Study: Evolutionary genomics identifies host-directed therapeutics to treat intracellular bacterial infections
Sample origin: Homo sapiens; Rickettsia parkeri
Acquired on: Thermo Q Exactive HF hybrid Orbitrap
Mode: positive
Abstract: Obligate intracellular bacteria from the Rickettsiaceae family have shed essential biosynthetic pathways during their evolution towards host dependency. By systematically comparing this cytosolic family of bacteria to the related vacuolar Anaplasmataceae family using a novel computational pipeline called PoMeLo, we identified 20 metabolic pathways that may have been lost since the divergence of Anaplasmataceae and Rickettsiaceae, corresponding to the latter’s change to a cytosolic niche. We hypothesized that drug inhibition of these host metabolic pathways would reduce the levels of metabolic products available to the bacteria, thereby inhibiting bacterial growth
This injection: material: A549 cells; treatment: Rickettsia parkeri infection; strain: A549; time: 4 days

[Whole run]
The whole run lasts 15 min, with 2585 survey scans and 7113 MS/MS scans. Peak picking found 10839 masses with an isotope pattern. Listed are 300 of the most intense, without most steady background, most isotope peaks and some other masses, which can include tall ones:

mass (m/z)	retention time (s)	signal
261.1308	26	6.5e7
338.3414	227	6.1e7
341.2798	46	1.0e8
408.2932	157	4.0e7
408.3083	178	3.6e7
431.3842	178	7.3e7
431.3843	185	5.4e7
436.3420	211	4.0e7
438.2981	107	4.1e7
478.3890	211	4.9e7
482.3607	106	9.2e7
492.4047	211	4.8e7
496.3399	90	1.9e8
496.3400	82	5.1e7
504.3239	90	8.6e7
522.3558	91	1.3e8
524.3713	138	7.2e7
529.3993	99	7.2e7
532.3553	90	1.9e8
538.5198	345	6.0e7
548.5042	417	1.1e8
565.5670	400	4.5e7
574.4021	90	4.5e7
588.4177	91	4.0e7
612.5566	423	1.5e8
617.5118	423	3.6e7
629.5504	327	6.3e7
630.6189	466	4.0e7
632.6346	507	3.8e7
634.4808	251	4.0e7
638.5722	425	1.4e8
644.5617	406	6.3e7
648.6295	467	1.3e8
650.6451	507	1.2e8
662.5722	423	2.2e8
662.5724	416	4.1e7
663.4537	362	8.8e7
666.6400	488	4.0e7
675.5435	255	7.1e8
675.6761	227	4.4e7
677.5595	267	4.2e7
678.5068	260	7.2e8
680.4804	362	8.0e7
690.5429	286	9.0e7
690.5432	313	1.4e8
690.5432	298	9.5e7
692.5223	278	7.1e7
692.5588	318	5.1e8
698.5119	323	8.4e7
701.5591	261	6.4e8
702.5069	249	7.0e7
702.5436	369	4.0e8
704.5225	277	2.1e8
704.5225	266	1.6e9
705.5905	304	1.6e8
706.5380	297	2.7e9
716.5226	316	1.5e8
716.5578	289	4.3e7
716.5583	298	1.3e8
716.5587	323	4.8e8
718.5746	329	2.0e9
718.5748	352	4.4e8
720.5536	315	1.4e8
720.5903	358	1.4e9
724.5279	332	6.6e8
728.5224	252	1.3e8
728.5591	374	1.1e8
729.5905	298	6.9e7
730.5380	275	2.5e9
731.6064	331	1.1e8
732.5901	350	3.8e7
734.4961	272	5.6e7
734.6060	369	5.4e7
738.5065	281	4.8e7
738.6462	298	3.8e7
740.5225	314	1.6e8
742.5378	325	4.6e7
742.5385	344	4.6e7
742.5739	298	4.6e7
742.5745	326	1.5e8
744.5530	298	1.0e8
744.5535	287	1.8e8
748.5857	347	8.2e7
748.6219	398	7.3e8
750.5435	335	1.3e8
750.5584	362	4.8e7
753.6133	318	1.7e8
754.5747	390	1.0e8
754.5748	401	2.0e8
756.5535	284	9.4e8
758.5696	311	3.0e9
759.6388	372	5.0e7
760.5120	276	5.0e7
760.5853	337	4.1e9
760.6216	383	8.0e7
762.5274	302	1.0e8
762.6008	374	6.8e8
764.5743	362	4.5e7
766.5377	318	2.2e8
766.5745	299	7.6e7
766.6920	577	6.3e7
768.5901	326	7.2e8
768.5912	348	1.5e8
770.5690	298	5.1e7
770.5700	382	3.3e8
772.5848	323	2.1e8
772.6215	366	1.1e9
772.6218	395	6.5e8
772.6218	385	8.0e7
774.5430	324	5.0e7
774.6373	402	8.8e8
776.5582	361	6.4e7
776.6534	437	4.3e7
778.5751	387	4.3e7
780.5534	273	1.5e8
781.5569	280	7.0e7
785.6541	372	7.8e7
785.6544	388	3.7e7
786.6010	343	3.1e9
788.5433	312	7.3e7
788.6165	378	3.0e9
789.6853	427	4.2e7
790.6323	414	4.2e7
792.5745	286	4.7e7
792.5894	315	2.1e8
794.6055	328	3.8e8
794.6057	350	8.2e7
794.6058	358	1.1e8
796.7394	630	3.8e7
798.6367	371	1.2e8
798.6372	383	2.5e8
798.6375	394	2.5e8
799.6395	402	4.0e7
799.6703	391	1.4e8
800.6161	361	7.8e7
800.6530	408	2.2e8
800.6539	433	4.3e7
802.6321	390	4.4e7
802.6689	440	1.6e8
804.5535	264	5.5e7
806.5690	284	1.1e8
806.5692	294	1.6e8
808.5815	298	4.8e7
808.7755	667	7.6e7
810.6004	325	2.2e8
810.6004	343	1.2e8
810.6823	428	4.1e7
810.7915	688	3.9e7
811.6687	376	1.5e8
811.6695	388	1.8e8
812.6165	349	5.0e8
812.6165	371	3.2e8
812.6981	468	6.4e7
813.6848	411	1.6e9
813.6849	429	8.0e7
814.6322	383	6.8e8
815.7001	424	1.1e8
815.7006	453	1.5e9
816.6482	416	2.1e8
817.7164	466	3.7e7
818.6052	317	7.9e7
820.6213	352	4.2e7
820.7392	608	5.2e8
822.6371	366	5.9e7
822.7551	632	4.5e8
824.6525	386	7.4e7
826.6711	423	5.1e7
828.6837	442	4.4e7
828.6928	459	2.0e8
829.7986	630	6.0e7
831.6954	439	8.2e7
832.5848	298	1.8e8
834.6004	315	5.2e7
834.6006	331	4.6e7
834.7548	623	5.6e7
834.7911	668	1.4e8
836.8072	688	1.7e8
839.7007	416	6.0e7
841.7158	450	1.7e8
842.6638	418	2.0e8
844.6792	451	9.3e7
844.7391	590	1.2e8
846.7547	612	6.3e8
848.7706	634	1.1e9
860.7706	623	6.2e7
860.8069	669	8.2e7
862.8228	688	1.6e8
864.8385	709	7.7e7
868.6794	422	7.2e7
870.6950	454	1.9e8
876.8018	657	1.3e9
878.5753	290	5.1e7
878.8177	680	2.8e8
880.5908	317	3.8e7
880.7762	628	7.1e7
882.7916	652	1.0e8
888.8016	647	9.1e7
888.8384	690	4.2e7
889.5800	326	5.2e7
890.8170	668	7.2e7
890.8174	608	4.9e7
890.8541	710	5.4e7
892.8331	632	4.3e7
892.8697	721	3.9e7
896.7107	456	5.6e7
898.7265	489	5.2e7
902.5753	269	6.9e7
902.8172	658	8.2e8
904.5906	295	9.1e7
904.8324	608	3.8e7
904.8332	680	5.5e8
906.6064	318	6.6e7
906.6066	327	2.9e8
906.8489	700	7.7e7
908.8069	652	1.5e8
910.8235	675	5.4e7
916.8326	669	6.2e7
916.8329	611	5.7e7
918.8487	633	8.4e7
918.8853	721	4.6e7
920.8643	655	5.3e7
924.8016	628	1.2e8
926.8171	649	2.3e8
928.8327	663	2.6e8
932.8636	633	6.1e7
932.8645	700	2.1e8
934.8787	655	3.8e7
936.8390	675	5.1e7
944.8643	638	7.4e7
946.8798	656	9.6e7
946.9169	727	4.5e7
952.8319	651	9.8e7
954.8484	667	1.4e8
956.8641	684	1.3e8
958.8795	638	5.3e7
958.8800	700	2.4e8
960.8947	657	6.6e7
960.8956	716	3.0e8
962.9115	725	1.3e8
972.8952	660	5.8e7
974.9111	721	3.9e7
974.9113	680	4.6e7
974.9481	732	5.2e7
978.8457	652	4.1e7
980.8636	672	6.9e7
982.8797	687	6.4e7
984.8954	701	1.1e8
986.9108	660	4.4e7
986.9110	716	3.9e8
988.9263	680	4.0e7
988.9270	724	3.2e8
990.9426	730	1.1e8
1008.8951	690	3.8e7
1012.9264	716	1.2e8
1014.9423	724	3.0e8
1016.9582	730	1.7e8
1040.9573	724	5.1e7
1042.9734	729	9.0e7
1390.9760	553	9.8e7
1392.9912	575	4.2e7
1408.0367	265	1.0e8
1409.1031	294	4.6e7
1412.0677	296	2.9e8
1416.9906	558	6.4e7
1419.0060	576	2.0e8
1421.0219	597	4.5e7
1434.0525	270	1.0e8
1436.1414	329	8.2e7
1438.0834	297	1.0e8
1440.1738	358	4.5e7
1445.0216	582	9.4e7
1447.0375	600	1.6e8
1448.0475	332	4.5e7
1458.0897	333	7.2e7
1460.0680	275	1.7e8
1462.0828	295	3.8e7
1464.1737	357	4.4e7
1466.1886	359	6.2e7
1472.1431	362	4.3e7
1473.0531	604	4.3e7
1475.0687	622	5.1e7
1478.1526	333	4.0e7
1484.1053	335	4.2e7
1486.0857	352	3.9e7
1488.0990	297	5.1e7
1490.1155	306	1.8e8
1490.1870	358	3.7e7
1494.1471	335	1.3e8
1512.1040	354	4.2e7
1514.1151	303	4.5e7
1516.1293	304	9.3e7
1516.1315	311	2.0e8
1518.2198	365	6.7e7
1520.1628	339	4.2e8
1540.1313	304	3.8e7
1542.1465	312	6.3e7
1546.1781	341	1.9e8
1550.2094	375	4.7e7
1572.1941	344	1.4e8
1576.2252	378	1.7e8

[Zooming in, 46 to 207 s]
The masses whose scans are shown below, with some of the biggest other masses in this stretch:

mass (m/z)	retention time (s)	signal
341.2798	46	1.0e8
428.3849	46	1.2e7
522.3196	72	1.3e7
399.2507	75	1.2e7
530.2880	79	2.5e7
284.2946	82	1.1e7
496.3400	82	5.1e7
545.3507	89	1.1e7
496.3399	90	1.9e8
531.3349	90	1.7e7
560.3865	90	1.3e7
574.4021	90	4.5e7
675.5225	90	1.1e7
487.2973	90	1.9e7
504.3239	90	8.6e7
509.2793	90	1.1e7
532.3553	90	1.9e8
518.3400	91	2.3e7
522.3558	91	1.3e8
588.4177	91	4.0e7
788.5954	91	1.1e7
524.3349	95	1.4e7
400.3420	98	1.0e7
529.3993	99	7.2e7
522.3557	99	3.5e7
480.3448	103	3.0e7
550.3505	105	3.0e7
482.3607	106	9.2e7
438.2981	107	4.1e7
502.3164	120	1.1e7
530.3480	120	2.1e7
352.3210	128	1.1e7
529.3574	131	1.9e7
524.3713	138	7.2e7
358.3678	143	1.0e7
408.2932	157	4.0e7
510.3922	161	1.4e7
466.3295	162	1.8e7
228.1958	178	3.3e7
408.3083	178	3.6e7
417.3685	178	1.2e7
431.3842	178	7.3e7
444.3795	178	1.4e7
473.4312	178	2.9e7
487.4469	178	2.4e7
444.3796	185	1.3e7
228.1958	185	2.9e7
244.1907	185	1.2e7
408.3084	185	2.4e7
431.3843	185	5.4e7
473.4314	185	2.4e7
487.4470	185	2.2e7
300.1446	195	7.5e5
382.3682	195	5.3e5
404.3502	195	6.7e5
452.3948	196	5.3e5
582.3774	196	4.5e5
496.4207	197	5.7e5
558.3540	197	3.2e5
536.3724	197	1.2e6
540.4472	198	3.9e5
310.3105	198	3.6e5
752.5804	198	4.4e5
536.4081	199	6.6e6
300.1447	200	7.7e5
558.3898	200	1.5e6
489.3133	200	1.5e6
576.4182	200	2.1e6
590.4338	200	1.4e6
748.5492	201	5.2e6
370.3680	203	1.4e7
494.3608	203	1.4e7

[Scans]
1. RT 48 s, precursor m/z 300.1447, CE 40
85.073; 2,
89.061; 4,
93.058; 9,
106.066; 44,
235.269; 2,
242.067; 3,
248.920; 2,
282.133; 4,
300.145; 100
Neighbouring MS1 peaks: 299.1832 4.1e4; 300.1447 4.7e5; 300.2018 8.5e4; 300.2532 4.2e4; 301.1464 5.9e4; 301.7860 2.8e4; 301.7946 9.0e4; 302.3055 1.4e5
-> Ion C14H22NO6+; neutral C14H21NO6, RDBE 5; structure open.
Peak assignments:
89.061 C4H9O2+
93.058 C6H7N+•
106.066 C7H8N+ (C7H14O6 lost)
242.067 C10H12NO6+ (C4H10 lost)
300.145 precursor

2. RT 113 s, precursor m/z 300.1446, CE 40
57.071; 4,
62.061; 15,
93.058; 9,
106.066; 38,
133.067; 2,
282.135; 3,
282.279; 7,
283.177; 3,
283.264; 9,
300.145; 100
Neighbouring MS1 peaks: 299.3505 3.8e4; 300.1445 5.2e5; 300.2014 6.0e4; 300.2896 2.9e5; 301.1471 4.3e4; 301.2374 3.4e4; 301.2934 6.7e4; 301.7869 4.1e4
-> Tentative composition C14H22NO6+. This spectrum alone may not be enough to confirm it.
Peak assignments:
57.071 C4H9+
62.061 C2H8NO+
93.058 C6H7N+•
106.066 C7H8N+ (C7H14O6 lost)
282.135 C14H20NO5+ (H2O lost)
300.145 precursor

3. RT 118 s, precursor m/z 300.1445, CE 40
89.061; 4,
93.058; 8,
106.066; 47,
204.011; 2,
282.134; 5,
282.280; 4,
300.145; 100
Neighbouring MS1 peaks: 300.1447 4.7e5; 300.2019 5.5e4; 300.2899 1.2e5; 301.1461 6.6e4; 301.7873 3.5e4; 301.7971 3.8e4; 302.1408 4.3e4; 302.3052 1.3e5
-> Tentative formulas, best first: C14H22NO6+ 0.90. The first would be C14H21NO6 as [M+H]+. If C14H22NO6+: assigned ions: 106.066 C7H8N+, 89.061 C4H9O2+. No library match.

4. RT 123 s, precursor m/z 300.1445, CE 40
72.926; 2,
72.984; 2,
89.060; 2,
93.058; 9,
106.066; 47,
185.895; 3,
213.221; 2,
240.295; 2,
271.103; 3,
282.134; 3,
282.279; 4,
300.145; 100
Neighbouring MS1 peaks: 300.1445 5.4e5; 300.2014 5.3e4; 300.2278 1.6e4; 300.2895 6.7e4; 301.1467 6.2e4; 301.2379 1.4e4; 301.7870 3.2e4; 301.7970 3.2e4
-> Tentative formulas, best first: C14H22NO6+ 0.88. The first would be C14H21NO6 as [M+H]+. If C14H22NO6+: peaks explained: 106.066 C7H8N+, 89.060 C4H9O2+. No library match.

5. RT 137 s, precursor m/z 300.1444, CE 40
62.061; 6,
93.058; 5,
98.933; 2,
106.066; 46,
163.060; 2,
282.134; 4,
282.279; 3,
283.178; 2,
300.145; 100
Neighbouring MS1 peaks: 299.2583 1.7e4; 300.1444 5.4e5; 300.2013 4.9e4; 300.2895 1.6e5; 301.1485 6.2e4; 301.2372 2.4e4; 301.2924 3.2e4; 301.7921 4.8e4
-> Tentative formulas, best first: C14H22NO6+ 0.82. The first would be C14H21NO6 as [M+H]+. If C14H22NO6+: fragment formulas: 163.060 C6H11O5+, 106.066 C7H8N+, 62.061 C2H8NO+. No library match.

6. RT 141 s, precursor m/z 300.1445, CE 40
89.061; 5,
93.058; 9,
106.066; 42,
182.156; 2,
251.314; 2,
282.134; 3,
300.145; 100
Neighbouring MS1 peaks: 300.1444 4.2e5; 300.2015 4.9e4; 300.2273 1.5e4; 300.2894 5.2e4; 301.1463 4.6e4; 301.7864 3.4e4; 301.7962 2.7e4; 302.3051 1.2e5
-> Ion C14H22NO6+; neutral C14H21NO6, RDBE 5; structure open.
Peak assignments:
89.061 C4H9O2+
93.058 C6H7N+•
106.066 C7H8N+ (C7H14O6 lost)
182.156 C11H20NO+ (C3H2O5 lost)
300.145 precursor

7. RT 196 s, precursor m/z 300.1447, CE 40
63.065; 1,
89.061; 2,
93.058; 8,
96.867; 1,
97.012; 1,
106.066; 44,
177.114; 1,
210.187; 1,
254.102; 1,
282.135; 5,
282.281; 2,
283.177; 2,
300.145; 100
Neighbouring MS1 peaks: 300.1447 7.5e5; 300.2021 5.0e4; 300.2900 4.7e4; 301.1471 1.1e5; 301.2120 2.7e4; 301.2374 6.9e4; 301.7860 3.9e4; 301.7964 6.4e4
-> Precursor loses H2O to 282.135. Tentative formulas, best first: C14H22NO6+ 0.91. The first would be C14H21NO6 as [M+H]+. If C14H22NO6+: assigned product ions: 282.135 C14H20NO5+, 106.066 C7H8N+, 89.061 C4H9O2+. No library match.

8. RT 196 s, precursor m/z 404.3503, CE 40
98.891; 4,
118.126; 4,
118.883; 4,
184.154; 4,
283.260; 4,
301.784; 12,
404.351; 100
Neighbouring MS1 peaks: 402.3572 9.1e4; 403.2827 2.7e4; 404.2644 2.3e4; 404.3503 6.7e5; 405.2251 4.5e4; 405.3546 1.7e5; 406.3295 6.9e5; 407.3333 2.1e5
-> Ion formula C24H47NNaO2+; adduct and structure open. Another ion of the same compound would help confirm this.

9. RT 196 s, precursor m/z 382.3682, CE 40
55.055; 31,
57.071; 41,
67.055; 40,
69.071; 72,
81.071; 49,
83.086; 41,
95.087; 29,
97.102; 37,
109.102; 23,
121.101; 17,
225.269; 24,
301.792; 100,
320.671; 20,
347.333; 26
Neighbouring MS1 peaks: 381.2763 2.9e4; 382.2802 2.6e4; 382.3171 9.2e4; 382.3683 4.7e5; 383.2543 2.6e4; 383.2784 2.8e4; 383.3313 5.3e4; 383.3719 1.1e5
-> Tentative composition C24H48NO2+.
Peak assignments:
55.055 C4H7+
57.071 C4H9+
67.055 C5H7+
69.071 C5H9+
81.071 C6H9+
83.086 C6H11+
95.087 C7H11+
97.102 C7H13+
109.102 C8H13+
121.101 C9H13+
347.333 C24H43O+ (H2O + NH3 lost)

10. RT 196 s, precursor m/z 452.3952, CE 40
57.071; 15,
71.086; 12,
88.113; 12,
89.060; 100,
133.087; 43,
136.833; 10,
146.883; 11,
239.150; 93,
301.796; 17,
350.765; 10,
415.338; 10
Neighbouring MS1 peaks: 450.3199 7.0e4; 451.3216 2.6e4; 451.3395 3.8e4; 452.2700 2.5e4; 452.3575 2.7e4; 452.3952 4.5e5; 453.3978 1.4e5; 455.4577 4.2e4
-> [M+NH4]+ of C24H50O6; probably CCCCCCCCCCCCCCOCCOCCOCCOCCOCCO or a near isomer. Likely class: Organooxygen compounds.
Peak assignments:
57.071 C4H9+
71.086 C5H11+
239.150 C10H23O6+

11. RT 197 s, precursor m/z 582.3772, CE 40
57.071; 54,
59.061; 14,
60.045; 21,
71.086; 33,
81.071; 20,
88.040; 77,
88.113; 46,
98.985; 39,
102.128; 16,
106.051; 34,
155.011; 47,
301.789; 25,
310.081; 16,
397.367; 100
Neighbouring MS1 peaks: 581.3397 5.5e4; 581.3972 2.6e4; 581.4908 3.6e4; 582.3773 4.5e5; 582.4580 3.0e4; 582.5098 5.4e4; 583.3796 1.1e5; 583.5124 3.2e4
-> Ion formula C28H57NO9P+; adduct and structure open. Likely class: Glycerophospholipids.
Peak assignments:
57.071 C4H9+
60.045 C2H6NO+
71.086 C5H11+
81.071 C6H9+
88.040 C3H6NO2+
88.113 C5H14N+
98.985 H4O4P+
102.128 C6H16N+
106.051 C3H8NO3+
155.011 C3H8O5P+

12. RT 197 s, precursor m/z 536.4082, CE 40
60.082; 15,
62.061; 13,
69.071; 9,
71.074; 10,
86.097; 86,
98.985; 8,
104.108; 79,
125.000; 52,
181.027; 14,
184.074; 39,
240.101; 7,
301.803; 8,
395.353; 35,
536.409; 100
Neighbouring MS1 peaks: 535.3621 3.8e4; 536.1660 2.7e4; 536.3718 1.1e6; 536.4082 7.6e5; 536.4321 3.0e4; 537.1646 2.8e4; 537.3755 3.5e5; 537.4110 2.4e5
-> C28H59NO6P+; most likely C28H58NO6P as [M+H]+. No structure assigned. Likely class: Glycerophospholipids. The spectrum may be mixed.
Structure candidates for C28H58NO6P [M+H]+, most likely first:
CCCCCCCCCCCCCCCCCCOCC(CP(=O)([O-])OCC[N+](C)(C)C)OC(C)=O 0.06
CCCCCCCCCCCCC=CCCCCCOCC(COP(=O)([O-])OCC[N+](C)(C)C)OC 0.05
other 0.89
Peak assignments:
60.082 C3H10N+
62.061 C2H8NO+
69.071 C5H9+
86.097 C5H12N+
98.985 H4O4P+
104.108 C5H14NO+
125.000 C2H6O4P+
181.027 C5H10O5P+
184.074 C5H15NO4P+
240.101 C8H19NO5P+
395.353 C25H47O3+
536.409 precursor

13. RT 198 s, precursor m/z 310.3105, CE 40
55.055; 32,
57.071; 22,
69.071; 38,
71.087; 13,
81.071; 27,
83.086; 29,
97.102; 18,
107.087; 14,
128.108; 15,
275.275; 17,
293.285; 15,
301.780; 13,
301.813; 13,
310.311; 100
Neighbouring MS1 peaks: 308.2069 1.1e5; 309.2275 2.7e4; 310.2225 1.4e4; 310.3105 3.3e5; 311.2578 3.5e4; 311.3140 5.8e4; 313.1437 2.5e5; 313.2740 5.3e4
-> A weak lead: FA 20:1 amide, C20H39NO, [M+H]+.
Peak assignments:
55.055 C4H7+
57.071 C4H9+
69.071 C5H9+
71.087 C5H11+
81.071 C6H9+
83.086 C6H11+
97.102 C7H13+
107.087 C8H11+
128.108 C7H14NO+ (C13H26 lost)
275.275 C20H35+ (H2O + NH3 lost)
293.285 C20H37O+ (NH3 lost)
310.311 precursor

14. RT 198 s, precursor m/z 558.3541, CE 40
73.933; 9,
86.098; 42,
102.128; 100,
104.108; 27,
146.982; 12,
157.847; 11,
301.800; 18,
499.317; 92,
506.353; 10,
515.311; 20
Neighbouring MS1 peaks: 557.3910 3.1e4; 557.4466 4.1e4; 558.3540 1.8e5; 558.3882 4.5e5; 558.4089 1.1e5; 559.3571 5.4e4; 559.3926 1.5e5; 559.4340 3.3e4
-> A weak lead: LPC 19:1, C27H54NO7P, [M+Na]+. The spectrum may be mixed.
Peak assignments:
86.098 C5H12N+
102.128 C6H16N+
104.108 C5H14NO+
146.982 C2H5NaO4P+

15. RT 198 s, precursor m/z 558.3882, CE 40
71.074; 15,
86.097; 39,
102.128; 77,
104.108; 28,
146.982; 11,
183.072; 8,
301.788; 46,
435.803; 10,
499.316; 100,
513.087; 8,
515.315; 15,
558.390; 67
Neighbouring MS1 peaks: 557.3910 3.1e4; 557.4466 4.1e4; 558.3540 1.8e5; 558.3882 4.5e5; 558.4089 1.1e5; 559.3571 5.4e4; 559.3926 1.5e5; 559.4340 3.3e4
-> Appears at about the same time as scan 12, and the two masses fit one molecule, C28H58NO6P, as [M+H]+ there and [M+Na]+ here. The ion is then C28H58NNaO6P+.
Peak assignments:
86.097 C5H12N+
102.128 C6H16N+
104.108 C5H14NO+
146.982 C2H5NaO4P+
558.390 precursor

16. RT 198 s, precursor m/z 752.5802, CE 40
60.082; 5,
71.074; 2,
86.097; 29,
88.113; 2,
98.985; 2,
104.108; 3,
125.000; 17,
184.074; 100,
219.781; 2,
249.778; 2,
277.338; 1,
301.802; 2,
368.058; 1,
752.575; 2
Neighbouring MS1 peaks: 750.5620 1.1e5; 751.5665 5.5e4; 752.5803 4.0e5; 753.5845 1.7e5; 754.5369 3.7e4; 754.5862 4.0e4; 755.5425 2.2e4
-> Tentative formulas, best first: C40H83NO9P+ 0.80. The first would be C40H82NO9P as [M+H]+. If C40H83NO9P+: fragment formulas: 184.074 C5H15NO4P+, 125.000 C2H6O4P+, 86.097 C5H12N+, 60.082 C3H10N+. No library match.

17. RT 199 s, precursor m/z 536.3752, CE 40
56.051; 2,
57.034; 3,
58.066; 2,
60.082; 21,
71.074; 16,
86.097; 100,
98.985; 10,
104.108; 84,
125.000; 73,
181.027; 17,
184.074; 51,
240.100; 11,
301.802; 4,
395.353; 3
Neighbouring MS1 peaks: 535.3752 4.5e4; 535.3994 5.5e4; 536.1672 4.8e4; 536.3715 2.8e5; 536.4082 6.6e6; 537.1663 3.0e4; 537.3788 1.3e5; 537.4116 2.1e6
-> Appears at about the same time as scan 14, and the two masses fit one molecule, C27H54NO7P, as [M+Na]+ there and [M+H]+ here. Going by this scan only: Fragments with one fitting formula: 104.108 C5H14NO+, 86.097 C5H12N+. Often a marker: 104.108 (choline); isomers are possible. Formula: undetermined. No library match. The spectrum may be mixed.

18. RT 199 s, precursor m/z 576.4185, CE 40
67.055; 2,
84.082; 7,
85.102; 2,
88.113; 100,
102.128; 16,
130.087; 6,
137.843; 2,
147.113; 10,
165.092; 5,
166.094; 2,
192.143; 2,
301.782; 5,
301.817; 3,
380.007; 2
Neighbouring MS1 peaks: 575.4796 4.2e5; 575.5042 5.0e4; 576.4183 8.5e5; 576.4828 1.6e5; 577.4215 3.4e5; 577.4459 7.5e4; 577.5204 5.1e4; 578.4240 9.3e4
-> Fragments with one fitting formula: 147.113 C6H15N2O2+, 130.087 C6H12NO2+, 102.128 C6H16N+, 88.113 C5H14N+, 84.082 C5H10N+. Formula: undetermined. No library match.

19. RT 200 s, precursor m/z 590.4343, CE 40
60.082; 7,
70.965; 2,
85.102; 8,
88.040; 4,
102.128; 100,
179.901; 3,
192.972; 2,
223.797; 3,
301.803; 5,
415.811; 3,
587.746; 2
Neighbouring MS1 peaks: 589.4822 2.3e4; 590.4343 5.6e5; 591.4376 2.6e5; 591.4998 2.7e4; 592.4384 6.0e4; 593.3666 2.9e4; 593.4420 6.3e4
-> Fragments with one fitting formula: 102.128 C6H16N+, 85.102 C6H13+. Tentative formulas, best first: C35H61NO4P+ 0.12. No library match.

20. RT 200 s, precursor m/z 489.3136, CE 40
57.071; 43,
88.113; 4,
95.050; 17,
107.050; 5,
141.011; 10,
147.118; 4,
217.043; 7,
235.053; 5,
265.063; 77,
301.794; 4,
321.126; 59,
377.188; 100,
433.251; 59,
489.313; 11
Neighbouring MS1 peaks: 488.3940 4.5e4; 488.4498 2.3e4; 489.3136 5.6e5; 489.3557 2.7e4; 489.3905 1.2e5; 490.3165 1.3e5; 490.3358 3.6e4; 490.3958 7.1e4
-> C29H46O4P+; most likely C29H45O4P as [M+H]+. No structure assigned.

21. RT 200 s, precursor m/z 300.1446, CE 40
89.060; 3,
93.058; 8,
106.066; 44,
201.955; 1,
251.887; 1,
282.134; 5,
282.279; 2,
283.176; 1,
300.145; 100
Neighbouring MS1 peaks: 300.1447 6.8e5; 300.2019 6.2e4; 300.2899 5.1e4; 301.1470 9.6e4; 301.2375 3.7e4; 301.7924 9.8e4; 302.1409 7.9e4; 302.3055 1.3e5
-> Tentative formulas, best first: C14H22NO6+ 0.89. The first would be C14H21NO6 as [M+H]+. If C14H22NO6+: fragments: 106.066 C7H8N+, 89.060 C4H9O2+. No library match.

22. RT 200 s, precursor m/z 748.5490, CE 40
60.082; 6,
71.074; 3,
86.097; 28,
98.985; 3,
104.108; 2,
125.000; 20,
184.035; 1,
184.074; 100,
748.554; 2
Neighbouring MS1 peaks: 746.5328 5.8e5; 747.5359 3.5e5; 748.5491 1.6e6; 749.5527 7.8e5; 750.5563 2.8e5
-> Likely the lipid PC 32:1;O (C40H78NO9P, [M+H]+).
Peak assignments:
60.082 C3H10N+
86.097 C5H12N+
125.000 C2H6O4P+
184.074 C5H15NO4P+
748.554 precursor

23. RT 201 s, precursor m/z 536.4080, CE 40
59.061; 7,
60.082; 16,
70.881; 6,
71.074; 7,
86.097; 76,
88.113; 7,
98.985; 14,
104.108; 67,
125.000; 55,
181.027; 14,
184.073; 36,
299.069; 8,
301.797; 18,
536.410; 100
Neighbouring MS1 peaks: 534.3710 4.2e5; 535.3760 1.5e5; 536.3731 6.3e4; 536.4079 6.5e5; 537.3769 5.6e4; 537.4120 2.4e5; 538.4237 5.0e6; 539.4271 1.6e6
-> C28H59NO6P+; most likely C28H58NO6P as [M+H]+. No structure assigned.
Structure candidates for C28H58NO6P [M+H]+, most likely first:
CCCCCCCCCCCCCCCCCCOCC(CP(=O)([O-])OCC[N+](C)(C)C)OC(C)=O 0.06
CCCCCCCCCCCCC=CCCCCCOCC(COP(=O)([O-])OCC[N+](C)(C)C)OC 0.05
other 0.89
Peak assignments:
60.082 C3H10N+
86.097 C5H12N+
88.113 C5H14N+
98.985 H4O4P+
104.108 C5H14NO+
125.000 C2H6O4P+
181.027 C5H10O5P+
536.410 precursor

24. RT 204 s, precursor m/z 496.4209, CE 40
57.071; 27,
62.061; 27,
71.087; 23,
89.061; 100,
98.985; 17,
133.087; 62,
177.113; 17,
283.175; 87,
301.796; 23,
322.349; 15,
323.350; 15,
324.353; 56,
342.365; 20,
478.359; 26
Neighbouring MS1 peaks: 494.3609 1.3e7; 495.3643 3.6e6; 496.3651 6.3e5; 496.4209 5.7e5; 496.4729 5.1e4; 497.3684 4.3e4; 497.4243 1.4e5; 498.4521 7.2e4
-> Tentative composition C26H58NO7+. The spectrum may be mixed.

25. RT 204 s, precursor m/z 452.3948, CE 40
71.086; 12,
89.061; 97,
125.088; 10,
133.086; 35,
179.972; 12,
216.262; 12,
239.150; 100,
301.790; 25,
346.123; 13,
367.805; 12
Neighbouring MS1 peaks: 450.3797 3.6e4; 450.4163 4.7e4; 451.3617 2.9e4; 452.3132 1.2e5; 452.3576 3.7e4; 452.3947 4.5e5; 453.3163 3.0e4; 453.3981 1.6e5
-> [M+NH4]+ of C24H50O6; probably CCCCCCCCCCCCCCOCCOCCOCCOCCOCCO or a near isomer. Likely class: Organooxygen compounds.
Peak assignments:
71.086 C5H11+
239.150 C10H23O6+

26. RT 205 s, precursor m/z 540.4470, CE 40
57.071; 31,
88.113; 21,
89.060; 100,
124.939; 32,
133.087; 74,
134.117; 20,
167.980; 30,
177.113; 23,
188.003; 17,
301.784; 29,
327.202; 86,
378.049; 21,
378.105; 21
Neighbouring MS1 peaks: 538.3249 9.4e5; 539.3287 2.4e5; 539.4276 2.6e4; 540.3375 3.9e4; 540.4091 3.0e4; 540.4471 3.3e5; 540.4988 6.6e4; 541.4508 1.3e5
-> Fragments with one fitting formula: 133.087 C6H13O3+, 89.060 C4H9O2+, 88.113 C5H14N+. Often a marker: 133.087 (polyethylene glycol unit), 89.060 (polyethylene glycol unit); isomers are possible. Formula: undetermined. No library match.

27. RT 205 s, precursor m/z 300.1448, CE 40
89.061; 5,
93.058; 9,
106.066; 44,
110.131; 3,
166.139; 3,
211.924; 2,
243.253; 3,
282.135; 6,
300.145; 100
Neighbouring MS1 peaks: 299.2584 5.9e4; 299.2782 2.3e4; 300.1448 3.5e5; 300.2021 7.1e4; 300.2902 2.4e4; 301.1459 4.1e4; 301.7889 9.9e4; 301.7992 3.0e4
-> Tentative formulas, best first: C14H22NO6+ 0.89. The first would be C14H21NO6 as [M+H]+. If C14H22NO6+: assigned product ions: 282.135 C14H20NO5+, 106.066 C7H8N+, 89.061 C4H9O2+. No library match.

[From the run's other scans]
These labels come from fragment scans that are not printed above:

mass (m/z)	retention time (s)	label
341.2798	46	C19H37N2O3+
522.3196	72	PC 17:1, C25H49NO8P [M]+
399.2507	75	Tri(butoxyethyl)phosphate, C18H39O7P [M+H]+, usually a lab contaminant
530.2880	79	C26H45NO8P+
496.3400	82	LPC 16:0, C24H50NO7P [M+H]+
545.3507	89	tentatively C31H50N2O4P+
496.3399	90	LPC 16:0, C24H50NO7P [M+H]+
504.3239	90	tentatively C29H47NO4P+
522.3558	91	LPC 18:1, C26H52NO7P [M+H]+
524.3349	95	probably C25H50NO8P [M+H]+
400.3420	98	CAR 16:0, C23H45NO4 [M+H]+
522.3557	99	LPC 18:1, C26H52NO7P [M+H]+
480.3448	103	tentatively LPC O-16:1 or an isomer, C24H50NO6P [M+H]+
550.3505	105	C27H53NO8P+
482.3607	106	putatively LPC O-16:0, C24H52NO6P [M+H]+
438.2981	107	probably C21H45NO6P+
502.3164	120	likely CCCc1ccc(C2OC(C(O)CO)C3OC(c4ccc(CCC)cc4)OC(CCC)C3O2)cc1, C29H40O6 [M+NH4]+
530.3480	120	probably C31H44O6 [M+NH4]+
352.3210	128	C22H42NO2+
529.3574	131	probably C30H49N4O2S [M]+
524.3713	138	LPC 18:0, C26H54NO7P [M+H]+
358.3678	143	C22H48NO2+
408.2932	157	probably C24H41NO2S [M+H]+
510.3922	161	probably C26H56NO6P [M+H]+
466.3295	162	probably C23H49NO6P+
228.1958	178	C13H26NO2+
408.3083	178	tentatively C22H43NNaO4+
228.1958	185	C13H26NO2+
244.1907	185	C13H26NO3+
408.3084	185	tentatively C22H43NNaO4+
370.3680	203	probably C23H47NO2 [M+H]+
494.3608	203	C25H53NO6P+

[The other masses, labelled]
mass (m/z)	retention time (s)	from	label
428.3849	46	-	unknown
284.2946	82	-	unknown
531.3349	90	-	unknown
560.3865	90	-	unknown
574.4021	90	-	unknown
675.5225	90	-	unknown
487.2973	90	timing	probably [M+H]+ of the molecule that gives 504.3239 (tentatively C29H43O4P)
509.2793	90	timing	probably [M+Na]+ of the molecule that gives 504.3239 (tentatively C29H43O4P)
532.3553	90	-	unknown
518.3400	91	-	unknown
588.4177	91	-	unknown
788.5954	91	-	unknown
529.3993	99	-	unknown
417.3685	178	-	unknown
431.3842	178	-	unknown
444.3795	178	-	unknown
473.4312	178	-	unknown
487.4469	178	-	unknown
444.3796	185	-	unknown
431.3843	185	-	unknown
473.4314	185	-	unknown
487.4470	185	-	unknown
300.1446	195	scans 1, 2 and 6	C14H22NO6+
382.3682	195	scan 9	tentatively C24H48NO2+
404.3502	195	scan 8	probably C24H47NNaO2+
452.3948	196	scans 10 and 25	likely CCCCCCCCCCCCCCOCCOCCOCCOCCOCCO or an isomer, C24H50O6 [M+NH4]+, usually a lab contaminant
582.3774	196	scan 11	C28H57NO9P+
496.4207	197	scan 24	tentatively C26H58NO7+ (the spectrum may be mixed)
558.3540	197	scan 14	tentatively LPC 19:1, C27H54NO7P [M+Na]+ (the spectrum may be mixed)
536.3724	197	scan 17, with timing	probably [M+H]+ of the molecule that gives 558.3540 (tentatively LPC 19:1)
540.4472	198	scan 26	unknown
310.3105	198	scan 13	tentatively FA 20:1 amide, C20H39NO [M+H]+
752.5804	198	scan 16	unknown
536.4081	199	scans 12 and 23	probably C28H58NO6P [M+H]+ (the spectrum may be mixed)
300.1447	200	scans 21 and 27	unknown
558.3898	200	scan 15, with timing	probably [M+Na]+ of the molecule that gives 536.4081 (C28H58NO6P)
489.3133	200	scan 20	probably C29H45O4P [M+H]+
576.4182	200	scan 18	unknown
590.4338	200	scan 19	unknown
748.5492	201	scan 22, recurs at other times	likely PC 32:1;O, C40H78NO9P [M+H]+ (perhaps background, or a peak's tail)

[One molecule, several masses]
- At 90 s, 3 masses probably come from one molecule, C29H43O4P: 504.3239 [M+NH4]+, 487.2973 [M+H]+ and 509.2793 [M+Na]+.
- At 197 s, 2 masses probably come from one molecule, tentatively LPC 19:1 (C27H54NO7P): 558.3540 [M+Na]+ and 536.3724 [M+H]+.
- At 199 s, 2 masses probably come from one molecule, C28H58NO6P: 536.4081 [M+H]+ and 558.3898 [M+Na]+.